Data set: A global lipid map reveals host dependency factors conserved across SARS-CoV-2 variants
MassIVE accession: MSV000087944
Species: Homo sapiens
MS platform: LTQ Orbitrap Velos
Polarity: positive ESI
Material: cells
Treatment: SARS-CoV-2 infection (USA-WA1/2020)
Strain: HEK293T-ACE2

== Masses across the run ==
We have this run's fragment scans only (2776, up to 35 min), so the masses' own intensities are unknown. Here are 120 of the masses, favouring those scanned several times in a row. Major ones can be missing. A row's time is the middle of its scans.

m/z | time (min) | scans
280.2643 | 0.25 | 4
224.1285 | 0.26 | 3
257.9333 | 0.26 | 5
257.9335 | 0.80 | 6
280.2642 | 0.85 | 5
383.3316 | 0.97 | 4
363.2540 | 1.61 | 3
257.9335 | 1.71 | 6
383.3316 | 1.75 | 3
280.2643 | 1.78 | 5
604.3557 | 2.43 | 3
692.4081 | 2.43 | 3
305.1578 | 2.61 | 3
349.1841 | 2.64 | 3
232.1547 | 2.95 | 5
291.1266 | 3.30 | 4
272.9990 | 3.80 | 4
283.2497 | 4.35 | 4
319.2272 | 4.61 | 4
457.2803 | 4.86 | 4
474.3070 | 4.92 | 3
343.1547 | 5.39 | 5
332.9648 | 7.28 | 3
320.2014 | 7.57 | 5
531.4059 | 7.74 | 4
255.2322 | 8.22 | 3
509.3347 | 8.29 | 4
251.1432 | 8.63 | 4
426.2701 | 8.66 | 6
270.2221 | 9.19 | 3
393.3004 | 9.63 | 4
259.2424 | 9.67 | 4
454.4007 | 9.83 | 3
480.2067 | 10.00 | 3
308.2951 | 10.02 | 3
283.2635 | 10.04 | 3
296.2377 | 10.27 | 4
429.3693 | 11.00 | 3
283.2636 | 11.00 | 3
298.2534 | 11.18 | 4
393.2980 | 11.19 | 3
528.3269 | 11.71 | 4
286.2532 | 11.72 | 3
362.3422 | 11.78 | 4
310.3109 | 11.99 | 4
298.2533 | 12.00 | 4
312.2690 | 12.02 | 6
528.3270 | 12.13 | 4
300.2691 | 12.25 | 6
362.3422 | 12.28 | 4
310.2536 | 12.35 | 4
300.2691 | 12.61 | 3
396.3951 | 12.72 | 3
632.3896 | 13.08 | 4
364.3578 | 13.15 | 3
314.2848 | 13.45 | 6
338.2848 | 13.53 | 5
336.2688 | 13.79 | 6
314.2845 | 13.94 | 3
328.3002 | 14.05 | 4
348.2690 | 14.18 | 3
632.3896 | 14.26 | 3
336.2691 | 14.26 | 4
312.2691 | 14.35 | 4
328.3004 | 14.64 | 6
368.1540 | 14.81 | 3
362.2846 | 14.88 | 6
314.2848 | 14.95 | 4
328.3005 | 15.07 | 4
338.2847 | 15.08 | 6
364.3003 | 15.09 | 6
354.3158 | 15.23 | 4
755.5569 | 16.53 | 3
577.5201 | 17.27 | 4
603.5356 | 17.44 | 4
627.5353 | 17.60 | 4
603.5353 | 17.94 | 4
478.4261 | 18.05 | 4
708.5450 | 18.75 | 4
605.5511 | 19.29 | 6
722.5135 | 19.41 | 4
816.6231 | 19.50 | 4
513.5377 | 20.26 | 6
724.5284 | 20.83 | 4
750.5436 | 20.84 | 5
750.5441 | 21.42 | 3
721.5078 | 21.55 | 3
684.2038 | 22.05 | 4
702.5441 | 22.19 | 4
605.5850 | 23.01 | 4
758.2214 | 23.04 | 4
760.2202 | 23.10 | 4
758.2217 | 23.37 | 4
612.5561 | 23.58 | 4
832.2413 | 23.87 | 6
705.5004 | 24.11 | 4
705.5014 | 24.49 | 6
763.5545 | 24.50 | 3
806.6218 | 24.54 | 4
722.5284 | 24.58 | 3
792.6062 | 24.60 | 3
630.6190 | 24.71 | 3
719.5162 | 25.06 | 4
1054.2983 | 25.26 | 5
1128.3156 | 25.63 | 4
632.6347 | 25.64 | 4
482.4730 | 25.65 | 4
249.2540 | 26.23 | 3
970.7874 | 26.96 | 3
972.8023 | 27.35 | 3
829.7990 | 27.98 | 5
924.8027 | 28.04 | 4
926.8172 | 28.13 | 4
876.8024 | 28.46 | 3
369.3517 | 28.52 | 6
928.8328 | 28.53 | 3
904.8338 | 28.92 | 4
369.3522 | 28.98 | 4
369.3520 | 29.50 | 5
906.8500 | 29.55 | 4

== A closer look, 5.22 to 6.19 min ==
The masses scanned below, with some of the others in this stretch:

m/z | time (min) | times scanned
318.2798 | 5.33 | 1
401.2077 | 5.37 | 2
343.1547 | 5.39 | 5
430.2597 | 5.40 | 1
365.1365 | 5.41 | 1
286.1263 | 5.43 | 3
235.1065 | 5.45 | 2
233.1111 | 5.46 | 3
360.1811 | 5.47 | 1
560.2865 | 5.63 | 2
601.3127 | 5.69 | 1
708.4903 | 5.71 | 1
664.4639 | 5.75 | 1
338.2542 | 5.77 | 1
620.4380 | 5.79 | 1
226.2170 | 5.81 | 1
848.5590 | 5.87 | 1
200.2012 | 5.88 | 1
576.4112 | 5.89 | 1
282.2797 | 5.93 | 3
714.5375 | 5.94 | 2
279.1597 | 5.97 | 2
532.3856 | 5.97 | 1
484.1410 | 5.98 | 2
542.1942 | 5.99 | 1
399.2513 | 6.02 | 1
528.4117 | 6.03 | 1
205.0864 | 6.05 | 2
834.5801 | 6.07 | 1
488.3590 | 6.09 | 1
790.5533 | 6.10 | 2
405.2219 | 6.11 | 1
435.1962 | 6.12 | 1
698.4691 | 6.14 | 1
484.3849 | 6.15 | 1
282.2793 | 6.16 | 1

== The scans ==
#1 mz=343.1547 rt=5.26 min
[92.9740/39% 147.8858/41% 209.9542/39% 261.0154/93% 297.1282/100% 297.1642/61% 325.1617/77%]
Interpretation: Best ion formula, uncertain: C20H23O5+. This ion alone may not settle the call.

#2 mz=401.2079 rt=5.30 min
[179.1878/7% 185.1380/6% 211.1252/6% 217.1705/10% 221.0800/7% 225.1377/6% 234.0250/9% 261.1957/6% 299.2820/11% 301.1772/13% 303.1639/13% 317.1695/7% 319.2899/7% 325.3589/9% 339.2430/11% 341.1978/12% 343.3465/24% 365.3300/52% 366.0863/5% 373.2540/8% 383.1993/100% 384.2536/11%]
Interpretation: Best ion formula, uncertain: C22H29N2O5+.

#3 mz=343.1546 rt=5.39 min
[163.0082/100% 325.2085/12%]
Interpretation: Best ion formula, uncertain: C20H23O5+. A better scan would help confirm this. Much of the strong signal is not assigned to this ion.

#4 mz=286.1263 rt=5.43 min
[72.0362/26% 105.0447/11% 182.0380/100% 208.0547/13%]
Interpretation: Composition C17H20NOS+; not identified further. A better scan would help confirm this. Much of the strong signal is not assigned to this ion.

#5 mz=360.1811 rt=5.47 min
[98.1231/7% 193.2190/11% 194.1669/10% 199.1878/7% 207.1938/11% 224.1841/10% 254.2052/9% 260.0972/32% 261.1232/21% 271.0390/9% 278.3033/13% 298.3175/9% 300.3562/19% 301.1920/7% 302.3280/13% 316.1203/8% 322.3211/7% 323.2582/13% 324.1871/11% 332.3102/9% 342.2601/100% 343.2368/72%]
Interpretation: Best ion formula, uncertain: C20H26NO5+. A better scan would help confirm this. Much of the strong signal is not assigned to this ion.

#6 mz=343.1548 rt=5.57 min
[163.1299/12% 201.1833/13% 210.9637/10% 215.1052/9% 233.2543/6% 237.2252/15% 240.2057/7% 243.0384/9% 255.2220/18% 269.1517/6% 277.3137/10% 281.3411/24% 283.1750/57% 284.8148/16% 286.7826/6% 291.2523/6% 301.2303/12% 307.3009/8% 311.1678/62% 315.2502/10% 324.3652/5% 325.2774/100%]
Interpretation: Best ion formula, uncertain: C20H23O5+. A better scan would help confirm this. Much of the strong signal is not assigned to this ion.

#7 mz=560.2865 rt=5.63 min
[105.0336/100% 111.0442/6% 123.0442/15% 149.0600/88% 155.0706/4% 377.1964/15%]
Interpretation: C30H42NO9+; most likely C30H38O9 as [M+NH4]+. No structure assigned.
Peak assignments: 377.1964 C21H29O6+; 155.0706 C8H11O3+; 149.0600 C9H9O2+; 123.0442 C7H7O2+; 111.0442 C6H7O2+; 105.0336 C7H5O+

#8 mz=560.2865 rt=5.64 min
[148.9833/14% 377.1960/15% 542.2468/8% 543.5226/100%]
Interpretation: Best ion formula, uncertain: C30H42NO9+. A better scan would help confirm this. Much of the strong signal is not assigned to this ion.

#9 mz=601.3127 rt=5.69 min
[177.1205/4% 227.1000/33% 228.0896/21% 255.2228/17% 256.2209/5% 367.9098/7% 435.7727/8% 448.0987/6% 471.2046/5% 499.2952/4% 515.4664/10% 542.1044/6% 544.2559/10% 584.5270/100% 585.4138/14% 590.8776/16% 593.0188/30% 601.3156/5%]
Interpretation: Best ion formula, uncertain: C32H45N2O9+. This ion alone may not settle the call. Much of the strong signal is not assigned to this ion.

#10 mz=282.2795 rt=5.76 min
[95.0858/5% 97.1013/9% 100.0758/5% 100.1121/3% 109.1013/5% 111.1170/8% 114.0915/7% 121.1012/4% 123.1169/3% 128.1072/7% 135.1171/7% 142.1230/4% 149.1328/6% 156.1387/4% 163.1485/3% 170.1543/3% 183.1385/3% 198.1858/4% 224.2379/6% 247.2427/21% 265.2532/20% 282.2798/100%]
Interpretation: Tentatively the lipid FA 18:1 amide (C18H35NO, [M+H]+).
Peak assignments: 282.2798 C18H36NO+ precursor; 265.2532 C18H33O+ (NH3 lost); 247.2427 C18H31+ (H2O + NH3 lost); 224.2379 C15H30N+ (C3H6O lost); 198.1858 C12H24NO+ (C6H12 lost); 170.1543 C10H20NO+; 156.1387 C9H18NO+; 149.1328 C11H17+; 142.1230 C8H16NO+; 135.1171 C10H15+; 128.1072 C7H14NO+; 123.1169 C9H15+; 121.1012 C9H13+; 114.0915 C6H12NO+; 111.1170 C8H15+; 109.1013 C8H13+; 100.1121 C6H14N+; 100.0758 C5H10NO+; 97.1013 C7H13+; 95.0858 C7H11+

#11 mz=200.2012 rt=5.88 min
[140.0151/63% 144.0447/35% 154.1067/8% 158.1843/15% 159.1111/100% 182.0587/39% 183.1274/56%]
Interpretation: Best ion formula, uncertain: C12H26NO+. Much of the strong signal is not assigned to this ion.

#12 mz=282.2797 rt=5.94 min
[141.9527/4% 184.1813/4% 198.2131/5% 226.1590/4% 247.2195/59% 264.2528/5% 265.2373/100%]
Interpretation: Composition C18H36NO+; not identified further. A better scan would help confirm this. Much of the strong signal is not assigned to this ion.

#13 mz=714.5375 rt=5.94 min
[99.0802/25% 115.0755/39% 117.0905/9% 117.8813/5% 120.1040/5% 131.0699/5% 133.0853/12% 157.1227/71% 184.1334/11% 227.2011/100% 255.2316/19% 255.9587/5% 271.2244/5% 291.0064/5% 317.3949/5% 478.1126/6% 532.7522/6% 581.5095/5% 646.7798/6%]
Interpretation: By mass alone: 157.1227 C9H17O2+, 115.0755 C6H11O2+, 99.0802 C6H11O+.

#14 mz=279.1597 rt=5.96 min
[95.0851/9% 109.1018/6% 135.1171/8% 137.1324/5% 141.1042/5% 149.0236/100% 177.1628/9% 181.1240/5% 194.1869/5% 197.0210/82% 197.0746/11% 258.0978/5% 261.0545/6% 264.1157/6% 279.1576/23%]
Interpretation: C16H23O4+; most likely C16H22O4 as [M+H]+. No structure assigned.
Ranked candidates for C16H22O4 [M+H]+: 13% Dibutyl phthalate, CCCCOC(=O)c1ccccc1C(=O)OCCCC; 5% Diisobutyl phthalate, CC(C)COC(=O)c1ccccc1C(=O)OCC(C)C; 3% Octyl hydrogen phthalate, CCCCCCCCOC(=O)c1ccccc1C(=O)O; 79% none of these
Peak assignments: 279.1576 C16H23O4+ precursor; 149.0236 C8H5O3+; 137.1324 C10H17+; 135.1171 C10H15+; 109.1018 C8H13+; 95.0851 C7H11+

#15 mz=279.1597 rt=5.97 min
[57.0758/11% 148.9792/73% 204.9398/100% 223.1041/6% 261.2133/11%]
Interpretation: Composition C16H23O4+; not identified further. A better scan would help confirm this. Much of the strong signal is not assigned to this ion.

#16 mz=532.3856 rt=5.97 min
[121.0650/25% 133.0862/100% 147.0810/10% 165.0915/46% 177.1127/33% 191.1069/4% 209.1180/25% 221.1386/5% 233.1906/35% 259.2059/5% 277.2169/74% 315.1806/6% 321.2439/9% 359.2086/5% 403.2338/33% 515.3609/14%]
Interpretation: Likely CC(C)(C)CC(C)(C)c1ccc(OCCOCCOCCOCCOCCOCCOCCO)cc1 (C28H50O8, [M+NH4]+). Class: Benzene and substituted derivatives.
Ranked candidates for C28H50O8 [M+NH4]+: 74% CC(C)(C)CC(C)(C)c1ccc(OCCOCCOCCOCCOCCOCCOCCO)cc1; 26% none of these
Peak assignments: 403.2338 C20H35O8+ (piece *c1ccc(OCCOCCOCCOCCOCCOCCOCCO)cc1); 315.1806 C16H27O6+; 277.2169 C18H29O2+ (piece *CCOCCOc1ccc(C(C)(C)CC(C)(C)C)cc1); 259.2059 C18H27O+; 233.1906 C16H25O+ (piece *CCOc1ccc(C(C)(C)CC(C)(C)C)cc1); 209.1180 C12H17O3+; 191.1069 C12H15O2+; 165.0915 C10H13O2+; 147.0810 C10H11O+; 121.0650 C8H9O+

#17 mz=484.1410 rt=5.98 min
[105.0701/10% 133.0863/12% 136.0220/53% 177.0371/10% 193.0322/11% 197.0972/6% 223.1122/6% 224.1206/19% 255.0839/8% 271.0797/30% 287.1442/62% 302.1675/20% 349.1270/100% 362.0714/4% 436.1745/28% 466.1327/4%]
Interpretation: Formula candidates: C23H27NNaO7S+ 0.36. By mass alone: 133.0863 C6H13O3+, 105.0701 C8H9+.

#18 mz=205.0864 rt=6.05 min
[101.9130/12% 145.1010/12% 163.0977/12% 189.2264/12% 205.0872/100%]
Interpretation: Best ion formula, uncertain: C12H13O3+. A better scan would help confirm this.

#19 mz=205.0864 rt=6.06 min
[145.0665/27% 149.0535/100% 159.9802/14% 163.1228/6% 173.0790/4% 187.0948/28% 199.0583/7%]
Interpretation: Composition C12H13O3+; not identified further. May be an in-source fragment. Much of the strong signal is not assigned to this ion.

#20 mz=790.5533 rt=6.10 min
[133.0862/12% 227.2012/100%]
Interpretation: Likely CCCCCCCCCCCC(=O)OCCOCCOCCOCCOCCOCCOCCOCCOCCOCCOCCOCCOCCO or a close isomer (C38H76O15, [M+NH4]+).
Peak assignments: 227.2012 C14H27O2+; 133.0862 C6H13O3+

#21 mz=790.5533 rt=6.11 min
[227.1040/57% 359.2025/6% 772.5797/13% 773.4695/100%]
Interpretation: Composition C38H80NO15+; not identified further. A better scan would help confirm this. Much of the strong signal is not assigned to this ion.

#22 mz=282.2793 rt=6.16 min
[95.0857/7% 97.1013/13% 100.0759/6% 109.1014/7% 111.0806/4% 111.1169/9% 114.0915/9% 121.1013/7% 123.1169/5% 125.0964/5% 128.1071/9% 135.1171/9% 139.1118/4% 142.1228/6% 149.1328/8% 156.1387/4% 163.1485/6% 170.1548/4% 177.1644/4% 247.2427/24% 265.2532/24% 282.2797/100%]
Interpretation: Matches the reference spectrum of FA 18:1 amide: C18H35NO, ion [M+H]+. The chain is known only by its carbons and double bonds.
Peak assignments: 282.2797 C18H36NO+ precursor; 265.2532 C18H33O+ (NH3 lost); 247.2427 C18H31+ (H2O + NH3 lost); 170.1548 C10H20NO+; 156.1387 C9H18NO+; 149.1328 C11H17+; 142.1228 C8H16NO+; 139.1118 C9H15O+; 135.1171 C10H15+; 128.1071 C7H14NO+; 125.0964 C8H13O+; 123.1169 C9H15+; 121.1013 C9H13+; 114.0915 C6H12NO+; 111.1169 C8H15+; 111.0806 C7H11O+; 109.1014 C8H13+; 100.0759 C5H10NO+; 97.1013 C7H13+; 95.0857 C7H11+

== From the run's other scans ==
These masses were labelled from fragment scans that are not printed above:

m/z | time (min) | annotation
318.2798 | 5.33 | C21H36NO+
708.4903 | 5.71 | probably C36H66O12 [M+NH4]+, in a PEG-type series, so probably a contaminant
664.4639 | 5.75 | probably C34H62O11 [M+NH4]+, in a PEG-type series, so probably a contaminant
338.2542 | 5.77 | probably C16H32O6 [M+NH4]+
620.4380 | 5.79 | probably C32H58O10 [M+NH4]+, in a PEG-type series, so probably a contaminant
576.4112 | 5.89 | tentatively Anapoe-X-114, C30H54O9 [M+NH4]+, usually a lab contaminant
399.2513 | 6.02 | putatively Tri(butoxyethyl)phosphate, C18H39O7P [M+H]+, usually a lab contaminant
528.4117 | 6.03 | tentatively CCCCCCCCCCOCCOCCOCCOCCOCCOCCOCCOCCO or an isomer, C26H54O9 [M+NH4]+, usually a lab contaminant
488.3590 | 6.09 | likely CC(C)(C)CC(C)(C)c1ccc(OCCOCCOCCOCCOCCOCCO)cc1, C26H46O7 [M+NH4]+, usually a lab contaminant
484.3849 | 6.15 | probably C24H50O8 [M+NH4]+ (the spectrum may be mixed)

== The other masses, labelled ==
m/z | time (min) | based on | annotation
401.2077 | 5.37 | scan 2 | tentatively C22H29N2O5+
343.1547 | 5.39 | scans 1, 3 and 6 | tentatively C20H23O5+
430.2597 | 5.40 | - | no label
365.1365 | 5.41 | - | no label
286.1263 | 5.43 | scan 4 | probably C17H20NOS+ (the spectrum may be mixed)
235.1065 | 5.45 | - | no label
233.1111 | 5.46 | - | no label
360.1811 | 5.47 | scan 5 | tentatively C20H26NO5+ (the spectrum may be mixed)
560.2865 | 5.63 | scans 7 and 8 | probably C30H38O9 [M+NH4]+
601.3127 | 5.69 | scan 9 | tentatively C32H45N2O9+ (the spectrum may be mixed)
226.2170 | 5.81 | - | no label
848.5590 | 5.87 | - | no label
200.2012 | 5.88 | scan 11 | tentatively C12H26NO+ (the spectrum may be mixed)
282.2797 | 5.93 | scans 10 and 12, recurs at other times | tentatively FA 18:1 amide, C18H35NO [M+H]+, usually a lab contaminant (perhaps background, or a peak's tail)
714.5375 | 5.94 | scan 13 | no label
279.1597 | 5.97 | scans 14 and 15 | probably C16H22O4 [M+H]+
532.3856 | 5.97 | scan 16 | likely CC(C)(C)CC(C)(C)c1ccc(OCCOCCOCCOCCOCCOCCOCCO)cc1, C28H50O8 [M+NH4]+, usually a lab contaminant
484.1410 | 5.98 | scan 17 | no label
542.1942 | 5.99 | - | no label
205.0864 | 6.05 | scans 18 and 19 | tentatively C12H13O3+
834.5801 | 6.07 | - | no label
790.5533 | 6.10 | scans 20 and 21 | likely CCCCCCCCCCCC(=O)OCCOCCOCCOCCOCCOCCOCCOCCOCCOCCOCCOCCOCCO or an isomer, C38H76O15 [M+NH4]+, usually a lab contaminant
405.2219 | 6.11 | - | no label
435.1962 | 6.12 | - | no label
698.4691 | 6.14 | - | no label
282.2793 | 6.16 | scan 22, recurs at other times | putatively FA 18:1 amide, C18H35NO [M+H]+, usually a lab contaminant (perhaps background, or a peak's tail)